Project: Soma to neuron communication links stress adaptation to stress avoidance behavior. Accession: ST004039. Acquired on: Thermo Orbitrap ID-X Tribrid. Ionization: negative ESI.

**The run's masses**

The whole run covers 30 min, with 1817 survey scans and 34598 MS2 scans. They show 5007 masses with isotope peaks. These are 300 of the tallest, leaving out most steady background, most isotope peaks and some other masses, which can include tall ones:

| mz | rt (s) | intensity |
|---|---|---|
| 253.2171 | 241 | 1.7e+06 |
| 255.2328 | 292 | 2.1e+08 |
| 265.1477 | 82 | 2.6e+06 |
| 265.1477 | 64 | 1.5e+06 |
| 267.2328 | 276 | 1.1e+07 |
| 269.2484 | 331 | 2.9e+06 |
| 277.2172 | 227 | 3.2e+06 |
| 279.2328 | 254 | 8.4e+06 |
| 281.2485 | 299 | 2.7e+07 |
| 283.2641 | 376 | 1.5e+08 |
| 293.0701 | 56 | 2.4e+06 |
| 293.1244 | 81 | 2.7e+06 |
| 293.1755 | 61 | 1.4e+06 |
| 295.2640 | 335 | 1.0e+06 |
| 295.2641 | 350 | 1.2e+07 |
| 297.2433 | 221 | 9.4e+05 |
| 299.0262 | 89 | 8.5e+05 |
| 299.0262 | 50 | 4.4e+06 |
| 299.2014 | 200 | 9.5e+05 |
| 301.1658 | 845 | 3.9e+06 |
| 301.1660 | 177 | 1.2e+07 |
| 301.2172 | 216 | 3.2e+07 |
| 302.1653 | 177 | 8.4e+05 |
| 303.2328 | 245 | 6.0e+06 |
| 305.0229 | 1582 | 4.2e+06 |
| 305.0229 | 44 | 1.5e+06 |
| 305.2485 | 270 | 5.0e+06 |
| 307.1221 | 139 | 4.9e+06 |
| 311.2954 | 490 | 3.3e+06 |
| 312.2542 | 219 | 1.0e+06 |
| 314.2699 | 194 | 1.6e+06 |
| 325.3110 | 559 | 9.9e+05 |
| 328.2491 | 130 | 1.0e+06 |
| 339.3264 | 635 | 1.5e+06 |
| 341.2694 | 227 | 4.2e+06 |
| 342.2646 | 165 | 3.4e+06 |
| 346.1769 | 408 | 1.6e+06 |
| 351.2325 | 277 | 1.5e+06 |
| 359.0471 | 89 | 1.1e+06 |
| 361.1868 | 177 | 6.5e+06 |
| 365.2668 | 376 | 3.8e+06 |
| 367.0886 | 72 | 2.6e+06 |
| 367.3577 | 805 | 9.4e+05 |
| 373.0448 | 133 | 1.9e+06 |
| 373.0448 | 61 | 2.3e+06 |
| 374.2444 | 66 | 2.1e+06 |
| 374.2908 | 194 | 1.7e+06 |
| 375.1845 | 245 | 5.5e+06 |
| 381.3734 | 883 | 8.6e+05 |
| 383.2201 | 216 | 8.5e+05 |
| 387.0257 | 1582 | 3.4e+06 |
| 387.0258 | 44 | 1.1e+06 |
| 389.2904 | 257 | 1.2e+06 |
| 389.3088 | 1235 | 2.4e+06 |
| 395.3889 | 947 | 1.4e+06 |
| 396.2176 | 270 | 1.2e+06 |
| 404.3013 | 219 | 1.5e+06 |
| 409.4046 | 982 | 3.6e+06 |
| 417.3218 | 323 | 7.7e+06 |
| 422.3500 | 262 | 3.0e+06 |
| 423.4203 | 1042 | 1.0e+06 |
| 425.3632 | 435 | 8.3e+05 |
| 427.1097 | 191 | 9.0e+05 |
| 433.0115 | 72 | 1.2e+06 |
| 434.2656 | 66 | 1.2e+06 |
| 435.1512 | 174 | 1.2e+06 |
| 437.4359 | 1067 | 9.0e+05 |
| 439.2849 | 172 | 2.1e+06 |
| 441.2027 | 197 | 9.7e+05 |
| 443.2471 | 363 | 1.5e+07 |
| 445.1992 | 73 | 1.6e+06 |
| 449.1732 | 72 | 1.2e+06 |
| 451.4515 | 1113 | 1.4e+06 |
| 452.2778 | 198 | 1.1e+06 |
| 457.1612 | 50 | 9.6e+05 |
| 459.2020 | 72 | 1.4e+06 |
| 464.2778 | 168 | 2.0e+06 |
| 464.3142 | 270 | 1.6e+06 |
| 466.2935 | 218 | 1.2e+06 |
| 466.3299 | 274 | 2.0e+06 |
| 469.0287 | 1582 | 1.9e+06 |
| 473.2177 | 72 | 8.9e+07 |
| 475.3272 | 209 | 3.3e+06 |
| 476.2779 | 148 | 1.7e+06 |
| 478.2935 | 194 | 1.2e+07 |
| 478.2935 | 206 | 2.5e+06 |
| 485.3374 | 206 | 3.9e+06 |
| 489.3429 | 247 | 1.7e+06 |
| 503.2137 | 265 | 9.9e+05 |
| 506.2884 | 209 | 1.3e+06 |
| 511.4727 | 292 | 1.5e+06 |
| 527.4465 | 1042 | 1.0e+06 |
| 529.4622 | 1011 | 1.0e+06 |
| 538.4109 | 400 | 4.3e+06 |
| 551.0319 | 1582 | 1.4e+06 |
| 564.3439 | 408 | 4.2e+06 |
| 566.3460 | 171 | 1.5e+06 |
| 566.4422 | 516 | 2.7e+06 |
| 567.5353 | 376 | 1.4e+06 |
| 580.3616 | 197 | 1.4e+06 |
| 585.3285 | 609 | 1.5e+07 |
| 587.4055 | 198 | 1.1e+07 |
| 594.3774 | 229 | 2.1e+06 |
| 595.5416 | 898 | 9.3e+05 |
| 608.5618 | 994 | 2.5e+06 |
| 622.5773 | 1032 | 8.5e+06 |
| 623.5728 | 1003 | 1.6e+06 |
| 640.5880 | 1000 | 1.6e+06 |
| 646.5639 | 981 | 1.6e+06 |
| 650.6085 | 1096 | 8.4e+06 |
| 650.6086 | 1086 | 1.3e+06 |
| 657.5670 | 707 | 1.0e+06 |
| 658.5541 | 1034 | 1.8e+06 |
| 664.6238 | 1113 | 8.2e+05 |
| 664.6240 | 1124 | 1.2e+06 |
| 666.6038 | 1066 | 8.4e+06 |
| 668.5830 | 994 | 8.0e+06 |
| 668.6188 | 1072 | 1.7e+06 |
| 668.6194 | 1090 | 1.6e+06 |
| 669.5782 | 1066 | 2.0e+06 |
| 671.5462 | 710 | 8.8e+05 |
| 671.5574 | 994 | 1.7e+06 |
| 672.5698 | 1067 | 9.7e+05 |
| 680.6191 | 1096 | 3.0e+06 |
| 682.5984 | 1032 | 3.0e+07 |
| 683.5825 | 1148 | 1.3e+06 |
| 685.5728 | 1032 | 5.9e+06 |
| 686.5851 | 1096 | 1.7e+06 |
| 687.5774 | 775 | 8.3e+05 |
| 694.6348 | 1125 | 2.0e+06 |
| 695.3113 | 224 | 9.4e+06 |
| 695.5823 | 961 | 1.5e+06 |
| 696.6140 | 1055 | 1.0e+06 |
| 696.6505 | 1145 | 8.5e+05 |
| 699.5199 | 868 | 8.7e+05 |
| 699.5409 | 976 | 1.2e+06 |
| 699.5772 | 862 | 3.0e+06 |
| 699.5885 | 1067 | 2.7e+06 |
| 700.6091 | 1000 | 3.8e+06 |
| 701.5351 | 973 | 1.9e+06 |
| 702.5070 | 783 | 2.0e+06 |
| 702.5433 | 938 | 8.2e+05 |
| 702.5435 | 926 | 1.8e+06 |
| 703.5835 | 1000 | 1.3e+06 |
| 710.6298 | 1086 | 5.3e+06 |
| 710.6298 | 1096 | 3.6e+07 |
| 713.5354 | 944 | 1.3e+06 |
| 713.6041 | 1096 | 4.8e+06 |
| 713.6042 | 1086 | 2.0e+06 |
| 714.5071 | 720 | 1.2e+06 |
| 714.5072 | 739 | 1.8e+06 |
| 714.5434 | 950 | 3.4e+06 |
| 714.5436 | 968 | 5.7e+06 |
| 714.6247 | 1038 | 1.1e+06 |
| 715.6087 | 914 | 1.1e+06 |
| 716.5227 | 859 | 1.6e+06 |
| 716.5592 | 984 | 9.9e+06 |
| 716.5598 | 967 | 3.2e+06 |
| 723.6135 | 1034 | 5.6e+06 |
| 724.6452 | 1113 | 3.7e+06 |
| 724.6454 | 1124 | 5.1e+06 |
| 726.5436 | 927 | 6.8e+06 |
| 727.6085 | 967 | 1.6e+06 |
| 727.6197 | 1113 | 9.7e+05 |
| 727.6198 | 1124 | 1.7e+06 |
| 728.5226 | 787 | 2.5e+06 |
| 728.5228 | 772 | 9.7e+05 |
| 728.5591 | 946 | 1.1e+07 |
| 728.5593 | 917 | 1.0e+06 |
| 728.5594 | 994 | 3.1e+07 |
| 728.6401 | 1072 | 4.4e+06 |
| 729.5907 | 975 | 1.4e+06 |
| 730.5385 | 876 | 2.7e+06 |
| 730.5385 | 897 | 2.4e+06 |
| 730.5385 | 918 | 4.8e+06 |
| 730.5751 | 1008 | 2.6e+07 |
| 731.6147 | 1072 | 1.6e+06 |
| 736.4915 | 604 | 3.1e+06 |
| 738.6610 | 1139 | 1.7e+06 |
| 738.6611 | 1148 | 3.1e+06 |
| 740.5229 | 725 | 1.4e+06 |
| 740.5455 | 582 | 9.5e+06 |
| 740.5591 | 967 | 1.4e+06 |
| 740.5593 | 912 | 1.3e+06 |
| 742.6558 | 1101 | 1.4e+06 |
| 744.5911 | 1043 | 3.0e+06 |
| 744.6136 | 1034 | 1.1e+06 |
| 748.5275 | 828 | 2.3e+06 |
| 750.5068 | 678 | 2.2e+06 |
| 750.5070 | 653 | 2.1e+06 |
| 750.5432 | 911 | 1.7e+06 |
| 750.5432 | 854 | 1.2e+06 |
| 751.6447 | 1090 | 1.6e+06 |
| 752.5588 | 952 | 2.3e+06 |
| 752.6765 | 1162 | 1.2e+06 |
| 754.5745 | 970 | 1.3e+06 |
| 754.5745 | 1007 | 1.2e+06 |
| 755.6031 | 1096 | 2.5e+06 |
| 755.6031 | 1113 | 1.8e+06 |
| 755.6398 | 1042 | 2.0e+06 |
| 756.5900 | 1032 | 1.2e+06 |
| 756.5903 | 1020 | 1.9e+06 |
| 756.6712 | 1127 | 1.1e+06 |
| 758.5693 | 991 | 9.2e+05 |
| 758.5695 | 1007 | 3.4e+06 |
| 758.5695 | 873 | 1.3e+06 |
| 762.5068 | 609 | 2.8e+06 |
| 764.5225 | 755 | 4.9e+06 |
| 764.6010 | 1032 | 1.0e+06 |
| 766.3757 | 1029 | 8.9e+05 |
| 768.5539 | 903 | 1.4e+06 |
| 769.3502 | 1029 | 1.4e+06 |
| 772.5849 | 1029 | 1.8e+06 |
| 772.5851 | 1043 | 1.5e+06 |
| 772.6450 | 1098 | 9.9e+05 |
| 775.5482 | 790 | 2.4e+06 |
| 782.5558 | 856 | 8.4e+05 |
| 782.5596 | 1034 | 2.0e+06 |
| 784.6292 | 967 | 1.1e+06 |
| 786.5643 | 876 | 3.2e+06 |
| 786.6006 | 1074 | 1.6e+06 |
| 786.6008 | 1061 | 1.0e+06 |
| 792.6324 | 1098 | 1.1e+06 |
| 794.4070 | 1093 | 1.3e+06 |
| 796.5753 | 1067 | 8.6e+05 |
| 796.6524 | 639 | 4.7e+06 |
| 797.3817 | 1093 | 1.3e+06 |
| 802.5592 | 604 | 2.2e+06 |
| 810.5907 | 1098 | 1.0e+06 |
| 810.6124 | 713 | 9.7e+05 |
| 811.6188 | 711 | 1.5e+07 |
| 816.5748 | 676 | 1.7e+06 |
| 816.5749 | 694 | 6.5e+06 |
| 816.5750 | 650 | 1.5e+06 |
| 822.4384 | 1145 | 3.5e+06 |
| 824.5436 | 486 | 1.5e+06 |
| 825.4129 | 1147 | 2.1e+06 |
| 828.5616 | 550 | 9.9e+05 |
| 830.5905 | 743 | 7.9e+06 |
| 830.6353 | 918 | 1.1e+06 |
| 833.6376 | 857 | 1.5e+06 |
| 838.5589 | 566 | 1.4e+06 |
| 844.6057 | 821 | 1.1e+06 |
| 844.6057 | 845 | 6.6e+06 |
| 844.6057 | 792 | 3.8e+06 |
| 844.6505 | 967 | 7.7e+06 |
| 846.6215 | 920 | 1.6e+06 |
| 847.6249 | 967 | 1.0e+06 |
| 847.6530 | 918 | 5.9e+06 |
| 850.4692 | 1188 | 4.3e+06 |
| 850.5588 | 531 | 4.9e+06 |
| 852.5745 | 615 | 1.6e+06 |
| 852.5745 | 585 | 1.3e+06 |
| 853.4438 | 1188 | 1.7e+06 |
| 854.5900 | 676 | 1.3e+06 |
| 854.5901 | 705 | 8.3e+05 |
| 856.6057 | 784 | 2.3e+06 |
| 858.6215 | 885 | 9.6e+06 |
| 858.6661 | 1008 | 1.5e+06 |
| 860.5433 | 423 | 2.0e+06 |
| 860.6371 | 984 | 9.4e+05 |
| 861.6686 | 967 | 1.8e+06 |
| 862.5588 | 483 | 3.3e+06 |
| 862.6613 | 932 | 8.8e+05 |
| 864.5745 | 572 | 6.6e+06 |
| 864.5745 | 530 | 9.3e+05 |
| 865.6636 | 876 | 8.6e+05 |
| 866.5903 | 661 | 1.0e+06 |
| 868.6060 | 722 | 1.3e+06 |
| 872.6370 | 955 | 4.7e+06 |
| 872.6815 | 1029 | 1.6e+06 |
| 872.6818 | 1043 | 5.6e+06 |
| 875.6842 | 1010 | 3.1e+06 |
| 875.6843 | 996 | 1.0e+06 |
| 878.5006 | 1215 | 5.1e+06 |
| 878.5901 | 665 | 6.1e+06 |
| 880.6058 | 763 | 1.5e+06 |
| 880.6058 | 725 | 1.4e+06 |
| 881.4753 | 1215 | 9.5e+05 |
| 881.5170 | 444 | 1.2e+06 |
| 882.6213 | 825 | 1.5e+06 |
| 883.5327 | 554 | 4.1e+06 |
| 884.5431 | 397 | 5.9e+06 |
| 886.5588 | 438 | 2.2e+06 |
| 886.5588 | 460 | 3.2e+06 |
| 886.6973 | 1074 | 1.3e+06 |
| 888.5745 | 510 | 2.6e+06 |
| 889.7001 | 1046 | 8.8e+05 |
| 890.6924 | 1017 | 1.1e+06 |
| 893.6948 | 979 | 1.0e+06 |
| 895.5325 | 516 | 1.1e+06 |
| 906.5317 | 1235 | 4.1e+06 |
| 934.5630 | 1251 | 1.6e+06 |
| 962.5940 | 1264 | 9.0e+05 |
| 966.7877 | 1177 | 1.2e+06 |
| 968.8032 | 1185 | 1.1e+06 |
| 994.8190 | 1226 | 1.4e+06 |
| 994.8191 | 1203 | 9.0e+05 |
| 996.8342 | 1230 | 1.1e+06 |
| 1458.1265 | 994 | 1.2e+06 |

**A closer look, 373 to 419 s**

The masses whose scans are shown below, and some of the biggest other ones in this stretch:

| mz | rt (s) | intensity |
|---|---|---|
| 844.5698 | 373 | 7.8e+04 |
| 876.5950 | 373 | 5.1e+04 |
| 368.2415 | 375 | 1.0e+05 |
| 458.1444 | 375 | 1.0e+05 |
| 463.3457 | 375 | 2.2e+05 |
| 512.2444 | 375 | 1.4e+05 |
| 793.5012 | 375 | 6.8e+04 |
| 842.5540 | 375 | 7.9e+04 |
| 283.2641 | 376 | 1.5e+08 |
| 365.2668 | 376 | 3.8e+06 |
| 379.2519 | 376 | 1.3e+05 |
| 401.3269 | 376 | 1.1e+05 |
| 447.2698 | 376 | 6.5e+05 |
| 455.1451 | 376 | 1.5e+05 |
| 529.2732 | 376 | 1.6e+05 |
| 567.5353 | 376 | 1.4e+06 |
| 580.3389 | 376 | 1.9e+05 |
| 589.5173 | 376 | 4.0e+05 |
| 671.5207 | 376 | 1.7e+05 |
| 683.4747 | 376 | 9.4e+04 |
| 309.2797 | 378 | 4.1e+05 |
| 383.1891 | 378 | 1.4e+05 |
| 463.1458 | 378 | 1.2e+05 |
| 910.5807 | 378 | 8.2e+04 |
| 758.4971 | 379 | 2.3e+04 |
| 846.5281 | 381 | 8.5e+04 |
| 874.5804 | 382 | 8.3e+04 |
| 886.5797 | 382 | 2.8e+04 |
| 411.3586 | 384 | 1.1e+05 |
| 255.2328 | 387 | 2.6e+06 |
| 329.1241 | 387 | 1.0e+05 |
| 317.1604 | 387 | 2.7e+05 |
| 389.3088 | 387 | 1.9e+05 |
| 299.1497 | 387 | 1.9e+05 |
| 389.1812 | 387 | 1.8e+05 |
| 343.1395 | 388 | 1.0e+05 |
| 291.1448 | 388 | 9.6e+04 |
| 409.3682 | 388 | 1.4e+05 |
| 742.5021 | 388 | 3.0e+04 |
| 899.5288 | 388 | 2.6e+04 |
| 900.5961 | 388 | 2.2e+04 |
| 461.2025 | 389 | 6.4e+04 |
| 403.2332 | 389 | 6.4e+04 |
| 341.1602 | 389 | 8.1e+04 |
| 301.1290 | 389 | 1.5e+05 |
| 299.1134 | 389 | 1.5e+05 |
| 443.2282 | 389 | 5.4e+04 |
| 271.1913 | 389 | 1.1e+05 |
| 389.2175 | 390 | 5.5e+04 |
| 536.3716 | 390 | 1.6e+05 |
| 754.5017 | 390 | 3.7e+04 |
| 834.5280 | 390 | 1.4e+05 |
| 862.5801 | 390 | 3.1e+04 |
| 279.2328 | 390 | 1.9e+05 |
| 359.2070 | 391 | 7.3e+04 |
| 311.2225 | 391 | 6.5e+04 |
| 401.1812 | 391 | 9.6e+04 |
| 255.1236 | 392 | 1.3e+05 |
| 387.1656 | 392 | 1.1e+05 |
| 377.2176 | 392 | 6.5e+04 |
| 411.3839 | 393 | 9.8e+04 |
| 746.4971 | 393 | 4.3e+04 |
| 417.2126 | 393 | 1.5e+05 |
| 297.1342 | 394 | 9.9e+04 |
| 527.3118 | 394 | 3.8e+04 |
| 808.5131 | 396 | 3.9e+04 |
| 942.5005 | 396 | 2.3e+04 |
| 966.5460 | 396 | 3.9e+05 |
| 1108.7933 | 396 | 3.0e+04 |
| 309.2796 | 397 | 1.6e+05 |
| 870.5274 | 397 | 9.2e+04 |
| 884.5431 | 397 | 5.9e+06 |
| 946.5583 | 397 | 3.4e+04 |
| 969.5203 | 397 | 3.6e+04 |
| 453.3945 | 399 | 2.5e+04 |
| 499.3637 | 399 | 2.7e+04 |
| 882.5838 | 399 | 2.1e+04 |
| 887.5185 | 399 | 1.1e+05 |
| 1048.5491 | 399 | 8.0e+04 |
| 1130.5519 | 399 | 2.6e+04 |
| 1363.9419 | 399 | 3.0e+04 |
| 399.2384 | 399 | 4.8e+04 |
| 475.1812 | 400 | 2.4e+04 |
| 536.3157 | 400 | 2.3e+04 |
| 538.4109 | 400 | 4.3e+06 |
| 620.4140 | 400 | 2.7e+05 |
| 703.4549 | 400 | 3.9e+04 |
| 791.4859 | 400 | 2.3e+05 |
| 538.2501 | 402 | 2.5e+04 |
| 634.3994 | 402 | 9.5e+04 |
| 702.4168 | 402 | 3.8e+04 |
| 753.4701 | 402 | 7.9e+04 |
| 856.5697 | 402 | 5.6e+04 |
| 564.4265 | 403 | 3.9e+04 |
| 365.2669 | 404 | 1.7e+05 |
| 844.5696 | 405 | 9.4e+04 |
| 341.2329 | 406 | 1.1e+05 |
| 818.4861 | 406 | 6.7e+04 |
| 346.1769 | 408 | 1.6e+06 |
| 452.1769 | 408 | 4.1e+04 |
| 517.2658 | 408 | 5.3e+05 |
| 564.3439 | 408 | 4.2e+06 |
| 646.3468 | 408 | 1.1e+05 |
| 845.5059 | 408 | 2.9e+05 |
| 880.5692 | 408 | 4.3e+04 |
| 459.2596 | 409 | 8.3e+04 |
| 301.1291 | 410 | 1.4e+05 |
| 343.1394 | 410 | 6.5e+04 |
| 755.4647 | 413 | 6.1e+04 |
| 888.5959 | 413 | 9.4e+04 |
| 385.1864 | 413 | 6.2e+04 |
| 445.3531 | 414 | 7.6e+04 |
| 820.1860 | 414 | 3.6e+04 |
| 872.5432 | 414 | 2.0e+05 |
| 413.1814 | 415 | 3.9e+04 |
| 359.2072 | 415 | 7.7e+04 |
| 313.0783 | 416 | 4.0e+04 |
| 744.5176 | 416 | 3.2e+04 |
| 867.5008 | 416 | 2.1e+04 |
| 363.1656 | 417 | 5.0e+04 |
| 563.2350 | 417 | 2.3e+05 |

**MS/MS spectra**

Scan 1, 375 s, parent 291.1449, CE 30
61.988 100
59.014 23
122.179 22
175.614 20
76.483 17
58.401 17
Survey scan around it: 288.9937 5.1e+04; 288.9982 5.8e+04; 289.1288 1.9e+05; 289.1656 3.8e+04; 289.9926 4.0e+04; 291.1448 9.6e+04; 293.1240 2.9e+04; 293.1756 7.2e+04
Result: Ion formula probably C13H23O7-. Another ion of the same compound would help confirm this. Much of the strong signal is not assigned to this ion.

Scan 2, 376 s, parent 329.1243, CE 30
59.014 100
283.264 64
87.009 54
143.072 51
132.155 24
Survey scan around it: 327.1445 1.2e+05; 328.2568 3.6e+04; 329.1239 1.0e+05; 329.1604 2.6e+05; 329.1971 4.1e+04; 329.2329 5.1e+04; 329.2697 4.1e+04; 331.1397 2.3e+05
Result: Ion formula probably C15H21O8-. A better scan would help confirm this. Estimated probability 0.83. The spectrum may be mixed.

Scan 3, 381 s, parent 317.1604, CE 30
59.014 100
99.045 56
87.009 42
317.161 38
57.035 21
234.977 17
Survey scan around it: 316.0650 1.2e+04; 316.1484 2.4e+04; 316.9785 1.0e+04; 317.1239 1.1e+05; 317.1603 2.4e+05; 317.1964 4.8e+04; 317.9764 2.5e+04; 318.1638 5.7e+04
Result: Fragments: 99.045 C5H7O2-, 87.009 C3H3O3-, 59.014 C2H3O2-. Ion formula probably C15H25O7-. Estimated probability 0.84.

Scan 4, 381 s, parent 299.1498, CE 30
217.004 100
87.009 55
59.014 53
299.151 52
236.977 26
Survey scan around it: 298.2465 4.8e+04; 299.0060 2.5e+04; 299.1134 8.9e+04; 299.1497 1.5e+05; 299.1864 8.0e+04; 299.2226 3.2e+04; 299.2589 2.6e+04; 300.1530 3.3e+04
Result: Ion formula probably C15H23O6-. A better scan would help confirm this. The spectrum may be mixed.

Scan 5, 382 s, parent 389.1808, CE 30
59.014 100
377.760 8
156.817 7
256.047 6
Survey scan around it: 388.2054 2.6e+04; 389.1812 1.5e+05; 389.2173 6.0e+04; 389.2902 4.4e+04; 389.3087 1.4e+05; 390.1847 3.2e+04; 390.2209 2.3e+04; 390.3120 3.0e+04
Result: Ion formula probably C18H29O9-. Estimated probability 0.72. The spectrum may be mixed.

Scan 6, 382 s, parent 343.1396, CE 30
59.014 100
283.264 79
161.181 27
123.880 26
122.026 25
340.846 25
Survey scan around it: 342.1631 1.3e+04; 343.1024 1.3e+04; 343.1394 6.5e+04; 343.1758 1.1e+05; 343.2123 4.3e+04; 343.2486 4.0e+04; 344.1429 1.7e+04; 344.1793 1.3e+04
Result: Ion formula probably C16H23O8-. A better scan would help confirm this. Much of the strong signal is not assigned to this ion. The spectrum may be mixed.

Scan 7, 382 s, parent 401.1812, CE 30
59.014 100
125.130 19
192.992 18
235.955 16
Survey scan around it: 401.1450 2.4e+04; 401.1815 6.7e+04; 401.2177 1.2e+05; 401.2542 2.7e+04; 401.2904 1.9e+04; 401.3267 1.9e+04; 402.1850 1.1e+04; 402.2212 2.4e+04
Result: Ion formula probably C19H29O9-. Estimated probability 0.64. The spectrum may be mixed.

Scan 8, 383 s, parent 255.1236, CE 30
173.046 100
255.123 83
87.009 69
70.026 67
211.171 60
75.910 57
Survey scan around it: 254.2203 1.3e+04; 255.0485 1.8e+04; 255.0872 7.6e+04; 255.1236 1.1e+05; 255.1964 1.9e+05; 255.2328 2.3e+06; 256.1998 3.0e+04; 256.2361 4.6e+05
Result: Ion formula probably C13H19O5-. A better scan would help confirm this. The spectrum may be mixed.

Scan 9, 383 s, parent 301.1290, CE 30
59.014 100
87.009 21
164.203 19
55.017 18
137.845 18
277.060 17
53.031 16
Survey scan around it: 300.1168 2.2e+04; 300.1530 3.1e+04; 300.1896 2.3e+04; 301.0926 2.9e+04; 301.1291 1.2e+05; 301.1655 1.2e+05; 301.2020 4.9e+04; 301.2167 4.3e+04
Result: The ion is C14H21O7-. A better scan would help confirm this. Estimated probability 0.93. The spectrum may be mixed.

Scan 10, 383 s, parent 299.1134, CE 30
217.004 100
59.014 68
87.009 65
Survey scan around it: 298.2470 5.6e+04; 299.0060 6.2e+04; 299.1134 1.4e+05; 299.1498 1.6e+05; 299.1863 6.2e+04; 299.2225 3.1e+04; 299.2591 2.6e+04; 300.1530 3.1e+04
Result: Ion formula probably C14H19O7-. A better scan would help confirm this. Estimated probability 0.88. The spectrum may be mixed.

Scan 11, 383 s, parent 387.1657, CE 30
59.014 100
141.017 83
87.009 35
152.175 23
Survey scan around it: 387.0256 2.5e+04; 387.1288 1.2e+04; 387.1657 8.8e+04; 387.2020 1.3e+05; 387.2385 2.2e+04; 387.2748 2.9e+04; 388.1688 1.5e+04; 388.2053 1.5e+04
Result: Ion formula probably C18H27O9-. Estimated probability 0.88. The spectrum may be mixed.

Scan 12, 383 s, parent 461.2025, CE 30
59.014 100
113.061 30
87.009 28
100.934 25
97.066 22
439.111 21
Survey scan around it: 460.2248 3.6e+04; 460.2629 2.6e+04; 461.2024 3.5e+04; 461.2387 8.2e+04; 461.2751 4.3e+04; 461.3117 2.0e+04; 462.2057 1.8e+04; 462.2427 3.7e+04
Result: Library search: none. No confident formula. The spectrum may be mixed.

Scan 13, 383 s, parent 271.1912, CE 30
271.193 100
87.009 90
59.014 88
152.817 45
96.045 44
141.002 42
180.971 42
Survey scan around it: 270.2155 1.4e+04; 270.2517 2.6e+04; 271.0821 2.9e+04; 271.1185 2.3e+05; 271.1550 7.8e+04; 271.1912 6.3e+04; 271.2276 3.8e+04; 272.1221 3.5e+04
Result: Peaks explained: 87.009 C3H3O3-, 59.014 C2H3O2-. Ion formula probably C15H27O4-. Estimated probability 0.65. The spectrum may be mixed.

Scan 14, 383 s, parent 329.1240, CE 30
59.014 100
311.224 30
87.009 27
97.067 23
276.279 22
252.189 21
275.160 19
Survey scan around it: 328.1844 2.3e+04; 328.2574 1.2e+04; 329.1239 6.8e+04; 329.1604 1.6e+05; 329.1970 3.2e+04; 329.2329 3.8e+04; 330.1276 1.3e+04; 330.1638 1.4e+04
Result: Ion formula probably C15H21O8-. A better scan would help confirm this. Estimated probability 0.83. The spectrum may be mixed.

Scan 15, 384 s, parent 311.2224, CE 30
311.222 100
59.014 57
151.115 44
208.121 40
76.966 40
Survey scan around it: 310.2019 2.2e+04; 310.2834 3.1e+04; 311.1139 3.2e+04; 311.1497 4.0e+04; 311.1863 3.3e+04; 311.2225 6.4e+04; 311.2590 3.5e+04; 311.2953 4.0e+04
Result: Ion formula probably C18H31O4-. The spectrum may be mixed.

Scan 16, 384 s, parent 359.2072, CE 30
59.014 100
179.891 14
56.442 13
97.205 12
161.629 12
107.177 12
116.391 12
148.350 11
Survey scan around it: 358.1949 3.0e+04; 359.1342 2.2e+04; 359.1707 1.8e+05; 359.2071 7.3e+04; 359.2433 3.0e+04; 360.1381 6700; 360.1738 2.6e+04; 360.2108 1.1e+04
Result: The ion is C18H31O7-. A better scan would help confirm this. Estimated probability 0.96. The spectrum may be mixed.

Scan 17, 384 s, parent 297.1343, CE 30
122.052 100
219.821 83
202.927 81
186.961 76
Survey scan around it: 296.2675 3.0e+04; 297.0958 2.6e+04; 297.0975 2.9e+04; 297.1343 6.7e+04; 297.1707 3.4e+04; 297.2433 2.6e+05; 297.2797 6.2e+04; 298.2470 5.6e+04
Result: Ion formula probably C15H21O6-. A better scan would help confirm this. The spectrum may be mixed.

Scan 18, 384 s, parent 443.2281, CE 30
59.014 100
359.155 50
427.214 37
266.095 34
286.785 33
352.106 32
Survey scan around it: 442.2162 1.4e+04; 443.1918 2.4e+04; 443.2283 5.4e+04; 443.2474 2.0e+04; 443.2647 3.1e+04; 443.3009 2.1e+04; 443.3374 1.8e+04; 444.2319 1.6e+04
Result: Ion formula probably C22H35O9-. Another ion of the same compound would help confirm this. Much of the strong signal is not assigned to this ion. The spectrum may be mixed.

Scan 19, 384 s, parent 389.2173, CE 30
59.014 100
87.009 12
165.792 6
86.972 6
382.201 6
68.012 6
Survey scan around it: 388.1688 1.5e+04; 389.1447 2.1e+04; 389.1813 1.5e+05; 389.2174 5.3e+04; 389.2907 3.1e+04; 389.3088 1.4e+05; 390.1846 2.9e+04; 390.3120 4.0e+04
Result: Ion formula probably C19H33O8-. Estimated probability 0.65. The spectrum may be mixed.

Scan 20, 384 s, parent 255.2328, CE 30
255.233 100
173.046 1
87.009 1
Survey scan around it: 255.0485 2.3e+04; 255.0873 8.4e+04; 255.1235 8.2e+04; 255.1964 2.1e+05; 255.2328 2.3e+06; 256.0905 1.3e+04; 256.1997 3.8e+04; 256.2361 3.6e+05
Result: Ion formula probably C16H31O2-. A better scan would help confirm this.

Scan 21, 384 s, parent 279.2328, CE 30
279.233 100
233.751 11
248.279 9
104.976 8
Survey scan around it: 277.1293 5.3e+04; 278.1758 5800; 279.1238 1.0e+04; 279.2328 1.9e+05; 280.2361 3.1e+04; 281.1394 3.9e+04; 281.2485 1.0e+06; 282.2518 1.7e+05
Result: Ion formula probably C18H31O2-. Another ion of the same compound would help confirm this.

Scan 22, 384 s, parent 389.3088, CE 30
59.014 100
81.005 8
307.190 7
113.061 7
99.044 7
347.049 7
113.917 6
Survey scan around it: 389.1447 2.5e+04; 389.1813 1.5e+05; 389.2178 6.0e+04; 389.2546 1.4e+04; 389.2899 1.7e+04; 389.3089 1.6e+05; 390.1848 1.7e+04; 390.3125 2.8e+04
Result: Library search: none. Tentative formulas, best first: C22H45O3S-, score 0.23. The spectrum may be mixed.

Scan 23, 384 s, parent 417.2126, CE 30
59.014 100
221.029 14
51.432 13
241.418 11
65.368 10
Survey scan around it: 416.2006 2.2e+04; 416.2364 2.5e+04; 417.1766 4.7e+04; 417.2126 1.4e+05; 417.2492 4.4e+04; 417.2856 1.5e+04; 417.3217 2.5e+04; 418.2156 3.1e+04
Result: The ion is C20H33O9-. A better scan would help confirm this. Estimated probability 0.95.

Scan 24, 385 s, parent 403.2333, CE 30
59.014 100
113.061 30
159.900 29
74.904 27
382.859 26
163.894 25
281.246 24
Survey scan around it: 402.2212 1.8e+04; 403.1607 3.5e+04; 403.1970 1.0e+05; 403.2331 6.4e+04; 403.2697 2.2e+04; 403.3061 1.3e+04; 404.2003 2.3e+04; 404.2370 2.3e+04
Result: Ion formula probably C20H35O8-. Estimated probability 0.73. The spectrum may be mixed.

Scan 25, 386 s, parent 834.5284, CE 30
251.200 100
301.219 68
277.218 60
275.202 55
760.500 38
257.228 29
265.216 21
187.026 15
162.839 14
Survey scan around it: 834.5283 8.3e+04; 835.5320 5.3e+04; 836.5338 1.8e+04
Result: Fragment formulas: 277.218 C18H29O2-, 275.202 C18H27O2-. The ion is C46H77NO10P-.

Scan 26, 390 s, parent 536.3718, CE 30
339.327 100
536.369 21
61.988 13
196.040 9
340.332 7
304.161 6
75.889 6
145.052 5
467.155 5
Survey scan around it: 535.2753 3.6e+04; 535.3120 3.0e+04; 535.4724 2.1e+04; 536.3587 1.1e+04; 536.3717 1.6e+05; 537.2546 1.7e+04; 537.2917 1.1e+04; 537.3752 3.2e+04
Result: The ion is C27H55NO7P-. Estimated probability 1.00. Class: Glycerophospholipids.

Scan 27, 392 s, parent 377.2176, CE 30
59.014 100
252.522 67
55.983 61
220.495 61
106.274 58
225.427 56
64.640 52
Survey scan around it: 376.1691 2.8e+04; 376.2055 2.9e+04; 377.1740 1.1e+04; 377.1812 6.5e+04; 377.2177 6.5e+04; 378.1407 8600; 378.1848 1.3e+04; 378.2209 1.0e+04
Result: The ion is C18H33O8-. A better scan would help confirm this. Much of the strong signal is not assigned to this ion. The spectrum may be mixed.

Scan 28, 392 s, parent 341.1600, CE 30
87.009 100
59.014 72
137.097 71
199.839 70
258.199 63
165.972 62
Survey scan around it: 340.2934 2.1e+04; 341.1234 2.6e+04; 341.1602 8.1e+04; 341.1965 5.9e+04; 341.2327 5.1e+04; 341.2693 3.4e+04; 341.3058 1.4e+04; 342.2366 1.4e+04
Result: The ion is C17H25O7-. A better scan would help confirm this. Estimated probability 0.92. The spectrum may be mixed.

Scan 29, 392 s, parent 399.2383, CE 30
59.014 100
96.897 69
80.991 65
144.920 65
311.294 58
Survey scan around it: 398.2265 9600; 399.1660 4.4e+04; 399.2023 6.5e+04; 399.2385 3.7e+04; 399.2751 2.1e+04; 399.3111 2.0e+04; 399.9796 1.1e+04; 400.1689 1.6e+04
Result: Ion formula probably C21H35O7-. Much of the strong signal is not assigned to this ion. The spectrum may be mixed.

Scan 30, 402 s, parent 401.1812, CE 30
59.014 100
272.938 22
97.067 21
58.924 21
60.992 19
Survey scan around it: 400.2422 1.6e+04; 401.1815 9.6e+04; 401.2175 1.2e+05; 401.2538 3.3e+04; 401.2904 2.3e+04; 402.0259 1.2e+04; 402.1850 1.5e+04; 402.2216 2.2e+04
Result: The ion is C19H29O9-. Estimated probability 0.90.

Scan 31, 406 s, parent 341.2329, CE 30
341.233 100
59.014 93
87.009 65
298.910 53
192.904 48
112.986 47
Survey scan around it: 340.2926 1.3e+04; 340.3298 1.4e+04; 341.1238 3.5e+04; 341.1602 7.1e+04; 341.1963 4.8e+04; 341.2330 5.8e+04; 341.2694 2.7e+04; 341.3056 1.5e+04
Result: The ion is C19H33O5-. Estimated probability 0.90.

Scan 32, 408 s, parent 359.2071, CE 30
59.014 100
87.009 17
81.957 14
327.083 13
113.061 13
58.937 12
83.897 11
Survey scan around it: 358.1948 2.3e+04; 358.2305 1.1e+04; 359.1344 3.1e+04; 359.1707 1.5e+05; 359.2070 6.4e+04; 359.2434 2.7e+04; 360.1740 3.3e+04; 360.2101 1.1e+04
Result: Fragment formulas: 113.061 C6H9O2-, 87.009 C3H3O3-, 59.014 C2H3O2-. The ion is C18H31O7-. Estimated probability 0.98.

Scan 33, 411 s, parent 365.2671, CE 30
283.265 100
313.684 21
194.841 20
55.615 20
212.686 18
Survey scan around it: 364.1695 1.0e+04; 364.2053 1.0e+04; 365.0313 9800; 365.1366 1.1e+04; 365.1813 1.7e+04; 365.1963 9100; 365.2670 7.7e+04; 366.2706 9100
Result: Ion formula probably C20H38NaO4-. Another ion of the same compound would help confirm this. Estimated probability 0.78.

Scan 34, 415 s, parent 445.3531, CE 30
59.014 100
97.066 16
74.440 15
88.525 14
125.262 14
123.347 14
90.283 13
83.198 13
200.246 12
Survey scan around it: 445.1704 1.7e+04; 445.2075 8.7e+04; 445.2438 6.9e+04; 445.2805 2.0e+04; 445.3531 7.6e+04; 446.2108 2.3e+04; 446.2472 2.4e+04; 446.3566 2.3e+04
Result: Ion formula probably C25H49O6-. A better scan would help confirm this. Estimated probability 0.83. The spectrum may be mixed.

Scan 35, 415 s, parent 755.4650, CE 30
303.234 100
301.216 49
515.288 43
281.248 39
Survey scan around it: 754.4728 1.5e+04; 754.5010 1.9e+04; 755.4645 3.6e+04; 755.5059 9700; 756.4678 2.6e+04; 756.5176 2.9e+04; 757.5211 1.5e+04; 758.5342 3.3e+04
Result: Likely CCC=CCC=CCC=CCC=CCC=CCCCC(=O)OC(COC(=O)CCCCCCC=CCC=CCC=CCC=CCC)COP(=O)(O)OC or a close isomer (C44H69O8P, [M-H]-). Estimated probability 0.72.
Possible structures for C44H69O8P [M-H]- (probability): CCC=CCC=CCC=CCC=CCC=CCCCC(=O)OC(COC(=O)CCCCCCC=CCC=CCC=CCC=CCC)COP(=O)(O)OC 29%; not listed 71%

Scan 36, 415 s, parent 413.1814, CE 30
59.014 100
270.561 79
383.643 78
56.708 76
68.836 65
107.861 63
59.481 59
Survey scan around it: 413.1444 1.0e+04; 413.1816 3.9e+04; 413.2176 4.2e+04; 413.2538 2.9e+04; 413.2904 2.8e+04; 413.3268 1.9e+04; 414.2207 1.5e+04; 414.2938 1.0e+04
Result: Ion formula probably C20H29O9-. A better scan would help confirm this. Much of the strong signal is not assigned to this ion. The spectrum may be mixed.

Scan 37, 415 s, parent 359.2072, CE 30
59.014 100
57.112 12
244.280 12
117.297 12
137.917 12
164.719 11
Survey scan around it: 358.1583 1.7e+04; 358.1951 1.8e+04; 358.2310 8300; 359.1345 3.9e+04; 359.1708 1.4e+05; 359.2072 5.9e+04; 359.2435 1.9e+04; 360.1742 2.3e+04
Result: Ion formula probably C18H31O7-. Estimated probability 0.85. The spectrum may be mixed.

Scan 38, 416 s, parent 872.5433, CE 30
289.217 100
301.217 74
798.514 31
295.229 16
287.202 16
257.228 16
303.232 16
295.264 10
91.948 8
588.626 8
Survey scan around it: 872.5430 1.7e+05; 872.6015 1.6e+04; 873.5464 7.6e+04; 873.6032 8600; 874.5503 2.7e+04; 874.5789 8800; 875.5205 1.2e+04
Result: Ion formula probably C49H79NO10P-.

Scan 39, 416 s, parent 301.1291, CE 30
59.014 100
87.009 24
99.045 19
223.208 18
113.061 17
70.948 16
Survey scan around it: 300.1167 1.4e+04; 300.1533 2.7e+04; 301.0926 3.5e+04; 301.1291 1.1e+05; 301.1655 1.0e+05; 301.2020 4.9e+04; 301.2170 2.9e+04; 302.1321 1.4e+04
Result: Ion formula probably C14H21O7-. Estimated probability 0.87. The spectrum may be mixed.

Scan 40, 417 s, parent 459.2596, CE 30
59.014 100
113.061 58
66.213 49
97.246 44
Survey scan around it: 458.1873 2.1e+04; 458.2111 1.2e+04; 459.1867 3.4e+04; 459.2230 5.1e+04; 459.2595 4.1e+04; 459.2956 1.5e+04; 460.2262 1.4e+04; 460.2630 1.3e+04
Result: Ion formula probably C23H39O9-. A better scan would help confirm this. Estimated probability 0.70. The spectrum may be mixed.

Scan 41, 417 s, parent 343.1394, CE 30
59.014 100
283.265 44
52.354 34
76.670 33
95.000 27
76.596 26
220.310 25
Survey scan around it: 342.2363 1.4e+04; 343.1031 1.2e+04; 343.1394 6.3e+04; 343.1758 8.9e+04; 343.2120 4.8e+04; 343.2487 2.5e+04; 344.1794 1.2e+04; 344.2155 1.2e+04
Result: The ion is C16H23O8-. A better scan would help confirm this. Much of the strong signal is not assigned to this ion. The spectrum may be mixed.

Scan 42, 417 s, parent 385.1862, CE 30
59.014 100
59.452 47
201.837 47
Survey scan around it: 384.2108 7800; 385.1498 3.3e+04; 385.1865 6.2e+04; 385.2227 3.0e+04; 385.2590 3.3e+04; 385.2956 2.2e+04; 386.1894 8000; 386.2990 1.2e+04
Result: Ion formula probably C19H29O8-. A better scan would help confirm this. Estimated probability 0.88. The spectrum may be mixed.

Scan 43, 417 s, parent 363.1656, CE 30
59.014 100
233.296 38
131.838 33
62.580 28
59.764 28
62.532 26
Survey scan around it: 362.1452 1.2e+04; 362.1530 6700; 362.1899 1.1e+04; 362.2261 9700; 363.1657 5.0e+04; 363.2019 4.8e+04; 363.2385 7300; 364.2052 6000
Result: Ion formula probably C16H27O9-. A better scan would help confirm this. Much of the strong signal is not assigned to this ion. The spectrum may be mixed.

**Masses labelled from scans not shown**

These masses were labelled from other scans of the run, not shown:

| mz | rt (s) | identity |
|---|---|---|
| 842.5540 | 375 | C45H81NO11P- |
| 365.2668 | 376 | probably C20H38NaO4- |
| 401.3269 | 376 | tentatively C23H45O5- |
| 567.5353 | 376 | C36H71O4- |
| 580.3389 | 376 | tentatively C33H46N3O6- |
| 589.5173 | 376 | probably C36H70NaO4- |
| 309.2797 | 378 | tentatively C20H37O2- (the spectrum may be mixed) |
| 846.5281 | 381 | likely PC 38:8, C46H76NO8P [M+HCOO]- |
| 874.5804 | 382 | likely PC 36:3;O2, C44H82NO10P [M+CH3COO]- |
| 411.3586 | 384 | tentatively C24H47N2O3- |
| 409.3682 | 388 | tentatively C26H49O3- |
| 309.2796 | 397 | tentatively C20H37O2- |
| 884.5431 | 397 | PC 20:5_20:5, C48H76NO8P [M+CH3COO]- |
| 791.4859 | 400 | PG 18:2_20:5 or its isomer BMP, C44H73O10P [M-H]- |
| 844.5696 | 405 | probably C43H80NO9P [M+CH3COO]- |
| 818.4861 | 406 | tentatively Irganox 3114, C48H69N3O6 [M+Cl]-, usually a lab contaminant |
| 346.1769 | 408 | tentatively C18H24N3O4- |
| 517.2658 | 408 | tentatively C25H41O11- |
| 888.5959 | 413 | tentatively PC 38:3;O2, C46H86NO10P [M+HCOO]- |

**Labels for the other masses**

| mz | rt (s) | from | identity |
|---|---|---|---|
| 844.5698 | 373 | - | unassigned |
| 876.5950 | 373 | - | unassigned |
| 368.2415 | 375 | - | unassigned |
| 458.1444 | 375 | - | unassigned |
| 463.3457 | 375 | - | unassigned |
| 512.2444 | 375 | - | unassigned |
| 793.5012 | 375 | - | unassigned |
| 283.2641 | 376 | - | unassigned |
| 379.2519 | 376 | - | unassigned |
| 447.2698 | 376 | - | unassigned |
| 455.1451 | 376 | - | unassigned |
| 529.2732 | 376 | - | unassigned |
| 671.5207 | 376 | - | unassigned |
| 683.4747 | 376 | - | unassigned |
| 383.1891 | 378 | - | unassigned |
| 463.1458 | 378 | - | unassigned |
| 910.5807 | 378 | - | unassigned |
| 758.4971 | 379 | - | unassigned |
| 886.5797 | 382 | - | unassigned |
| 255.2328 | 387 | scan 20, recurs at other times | tentatively C16H31O2- (perhaps background, or a peak's tail) |
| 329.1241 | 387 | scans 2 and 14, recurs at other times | tentatively C15H21O8- (the spectrum may be mixed) (perhaps background, or a peak's tail) |
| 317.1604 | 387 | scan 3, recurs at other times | tentatively C15H25O7- (perhaps background, or a peak's tail) |
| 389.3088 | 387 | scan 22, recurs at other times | unassigned (perhaps background, or a peak's tail) |
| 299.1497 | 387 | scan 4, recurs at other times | tentatively C15H23O6- (the spectrum may be mixed) (perhaps background, or a peak's tail) |
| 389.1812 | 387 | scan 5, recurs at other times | tentatively C18H29O9- (the spectrum may be mixed) (perhaps background, or a peak's tail) |
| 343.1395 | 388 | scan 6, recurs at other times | tentatively C16H23O8- (the spectrum may be mixed) (perhaps background, or a peak's tail) |
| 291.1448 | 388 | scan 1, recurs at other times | tentatively C13H23O7- (the spectrum may be mixed) (perhaps background, or a peak's tail) |
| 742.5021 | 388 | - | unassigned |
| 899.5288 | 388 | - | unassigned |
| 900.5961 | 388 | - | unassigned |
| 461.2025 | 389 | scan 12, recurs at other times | unassigned (perhaps background, or a peak's tail) |
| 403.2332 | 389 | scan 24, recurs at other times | tentatively C20H35O8- (the spectrum may be mixed) (perhaps background, or a peak's tail) |
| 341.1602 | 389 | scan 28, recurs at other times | probably C17H25O7- (the spectrum may be mixed) (perhaps background, or a peak's tail) |
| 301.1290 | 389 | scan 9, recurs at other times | probably C14H21O7- (the spectrum may be mixed) (perhaps background, or a peak's tail) |
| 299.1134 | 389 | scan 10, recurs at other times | tentatively C14H19O7- (the spectrum may be mixed) (perhaps background, or a peak's tail) |
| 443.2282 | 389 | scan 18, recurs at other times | tentatively C22H35O9- (the spectrum may be mixed) (perhaps background, or a peak's tail) |
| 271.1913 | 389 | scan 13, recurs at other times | tentatively C15H27O4- (the spectrum may be mixed) (perhaps background, or a peak's tail) |
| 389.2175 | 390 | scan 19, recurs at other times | tentatively C19H33O8- (the spectrum may be mixed) (perhaps background, or a peak's tail) |
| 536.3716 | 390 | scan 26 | C27H55NO7P- |
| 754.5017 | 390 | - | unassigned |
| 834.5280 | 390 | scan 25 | probably C46H77NO10P- |
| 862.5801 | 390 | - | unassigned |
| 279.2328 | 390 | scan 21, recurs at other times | tentatively C18H31O2- (perhaps background, or a peak's tail) |
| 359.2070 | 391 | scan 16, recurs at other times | probably C18H31O7- (the spectrum may be mixed) (perhaps background, or a peak's tail) |
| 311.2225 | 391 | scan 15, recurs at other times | tentatively C18H31O4- (the spectrum may be mixed) (perhaps background, or a peak's tail) |
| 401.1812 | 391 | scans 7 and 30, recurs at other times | tentatively C19H29O9- (the spectrum may be mixed) (perhaps background, or a peak's tail) |
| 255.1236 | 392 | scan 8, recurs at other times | tentatively C13H19O5- (the spectrum may be mixed) (perhaps background, or a peak's tail) |
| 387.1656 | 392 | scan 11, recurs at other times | tentatively C18H27O9- (the spectrum may be mixed) (perhaps background, or a peak's tail) |
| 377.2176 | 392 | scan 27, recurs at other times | probably C18H33O8- (the spectrum may be mixed) (perhaps background, or a peak's tail) |
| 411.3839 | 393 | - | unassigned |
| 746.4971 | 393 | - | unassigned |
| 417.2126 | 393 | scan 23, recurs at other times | probably C20H33O9- (perhaps background, or a peak's tail) |
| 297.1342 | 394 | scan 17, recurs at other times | tentatively C15H21O6- (the spectrum may be mixed) (perhaps background, or a peak's tail) |
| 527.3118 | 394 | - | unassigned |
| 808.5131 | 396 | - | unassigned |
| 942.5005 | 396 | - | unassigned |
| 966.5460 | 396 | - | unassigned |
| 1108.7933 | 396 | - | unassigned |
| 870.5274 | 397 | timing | probably [M+HCOO]- of the molecule that gives 884.5431 (PC 20:5_20:5) |
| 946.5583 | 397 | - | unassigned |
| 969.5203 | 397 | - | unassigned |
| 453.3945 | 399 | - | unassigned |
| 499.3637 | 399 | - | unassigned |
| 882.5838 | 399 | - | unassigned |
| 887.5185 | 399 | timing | probably [M+NO3]- of the molecule that gives 884.5431 (PC 20:5_20:5) |
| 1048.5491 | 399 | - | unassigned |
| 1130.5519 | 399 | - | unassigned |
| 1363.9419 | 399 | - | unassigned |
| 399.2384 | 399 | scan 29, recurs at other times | tentatively C21H35O7- (the spectrum may be mixed) (perhaps background, or a peak's tail) |
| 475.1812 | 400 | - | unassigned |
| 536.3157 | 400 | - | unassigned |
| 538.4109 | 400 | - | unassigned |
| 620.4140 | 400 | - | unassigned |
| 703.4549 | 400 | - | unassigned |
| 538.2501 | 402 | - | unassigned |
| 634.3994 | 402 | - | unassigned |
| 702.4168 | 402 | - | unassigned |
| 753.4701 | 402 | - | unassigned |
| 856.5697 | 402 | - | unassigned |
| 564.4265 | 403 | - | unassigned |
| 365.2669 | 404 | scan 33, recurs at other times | tentatively C20H38NaO4- (perhaps background, or a peak's tail) |
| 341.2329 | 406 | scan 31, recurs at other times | C19H33O5- (perhaps background, or a peak's tail) |
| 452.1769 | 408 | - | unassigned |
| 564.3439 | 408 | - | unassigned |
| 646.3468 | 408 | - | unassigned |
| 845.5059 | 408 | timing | probably [M+NO3]- of the molecule that gives 818.4861 (tentatively Irganox 3114), usually a lab contaminant |
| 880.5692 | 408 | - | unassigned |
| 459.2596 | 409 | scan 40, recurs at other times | tentatively C23H39O9- (the spectrum may be mixed) (perhaps background, or a peak's tail) |
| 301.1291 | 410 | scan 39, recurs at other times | tentatively C14H21O7- (the spectrum may be mixed) (perhaps background, or a peak's tail) |
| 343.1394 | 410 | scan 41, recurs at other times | probably C16H23O8- (the spectrum may be mixed) (perhaps background, or a peak's tail) |
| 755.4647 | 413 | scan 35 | likely CCC=CCC=CCC=CCC=CCC=CCCCC(=O)OC(COC(=O)CCCCCCC=CCC=CCC=CCC=CCC)COP(=O)(O)OC or an isomer, C44H69O8P [M-H]- |
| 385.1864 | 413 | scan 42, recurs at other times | tentatively C19H29O8- (the spectrum may be mixed) (perhaps background, or a peak's tail) |
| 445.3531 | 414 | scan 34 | tentatively C25H49O6- (the spectrum may be mixed) |
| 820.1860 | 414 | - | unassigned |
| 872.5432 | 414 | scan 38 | tentatively C49H79NO10P- |
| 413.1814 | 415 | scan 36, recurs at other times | tentatively C20H29O9- (the spectrum may be mixed) (perhaps background, or a peak's tail) |
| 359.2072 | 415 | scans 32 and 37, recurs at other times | C18H31O7- (perhaps background, or a peak's tail) |
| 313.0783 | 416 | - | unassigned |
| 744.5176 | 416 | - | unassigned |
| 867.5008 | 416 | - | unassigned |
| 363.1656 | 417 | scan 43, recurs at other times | tentatively C16H27O9- (the spectrum may be mixed) (perhaps background, or a peak's tail) |
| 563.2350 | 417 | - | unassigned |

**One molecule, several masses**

- At 397 s, 3 masses probably come from one molecule, PC 20:5_20:5 (C48H76NO8P): 884.5431 [M+CH3COO]-, 870.5274 [M+HCOO]- and 887.5185 [M+NO3]-.
- At 406 s, 2 masses probably come from one molecule, tentatively Irganox 3114 (C48H69N3O6), usually a lab contaminant: 818.4861 [M+Cl]- and 845.5059 [M+NO3]-.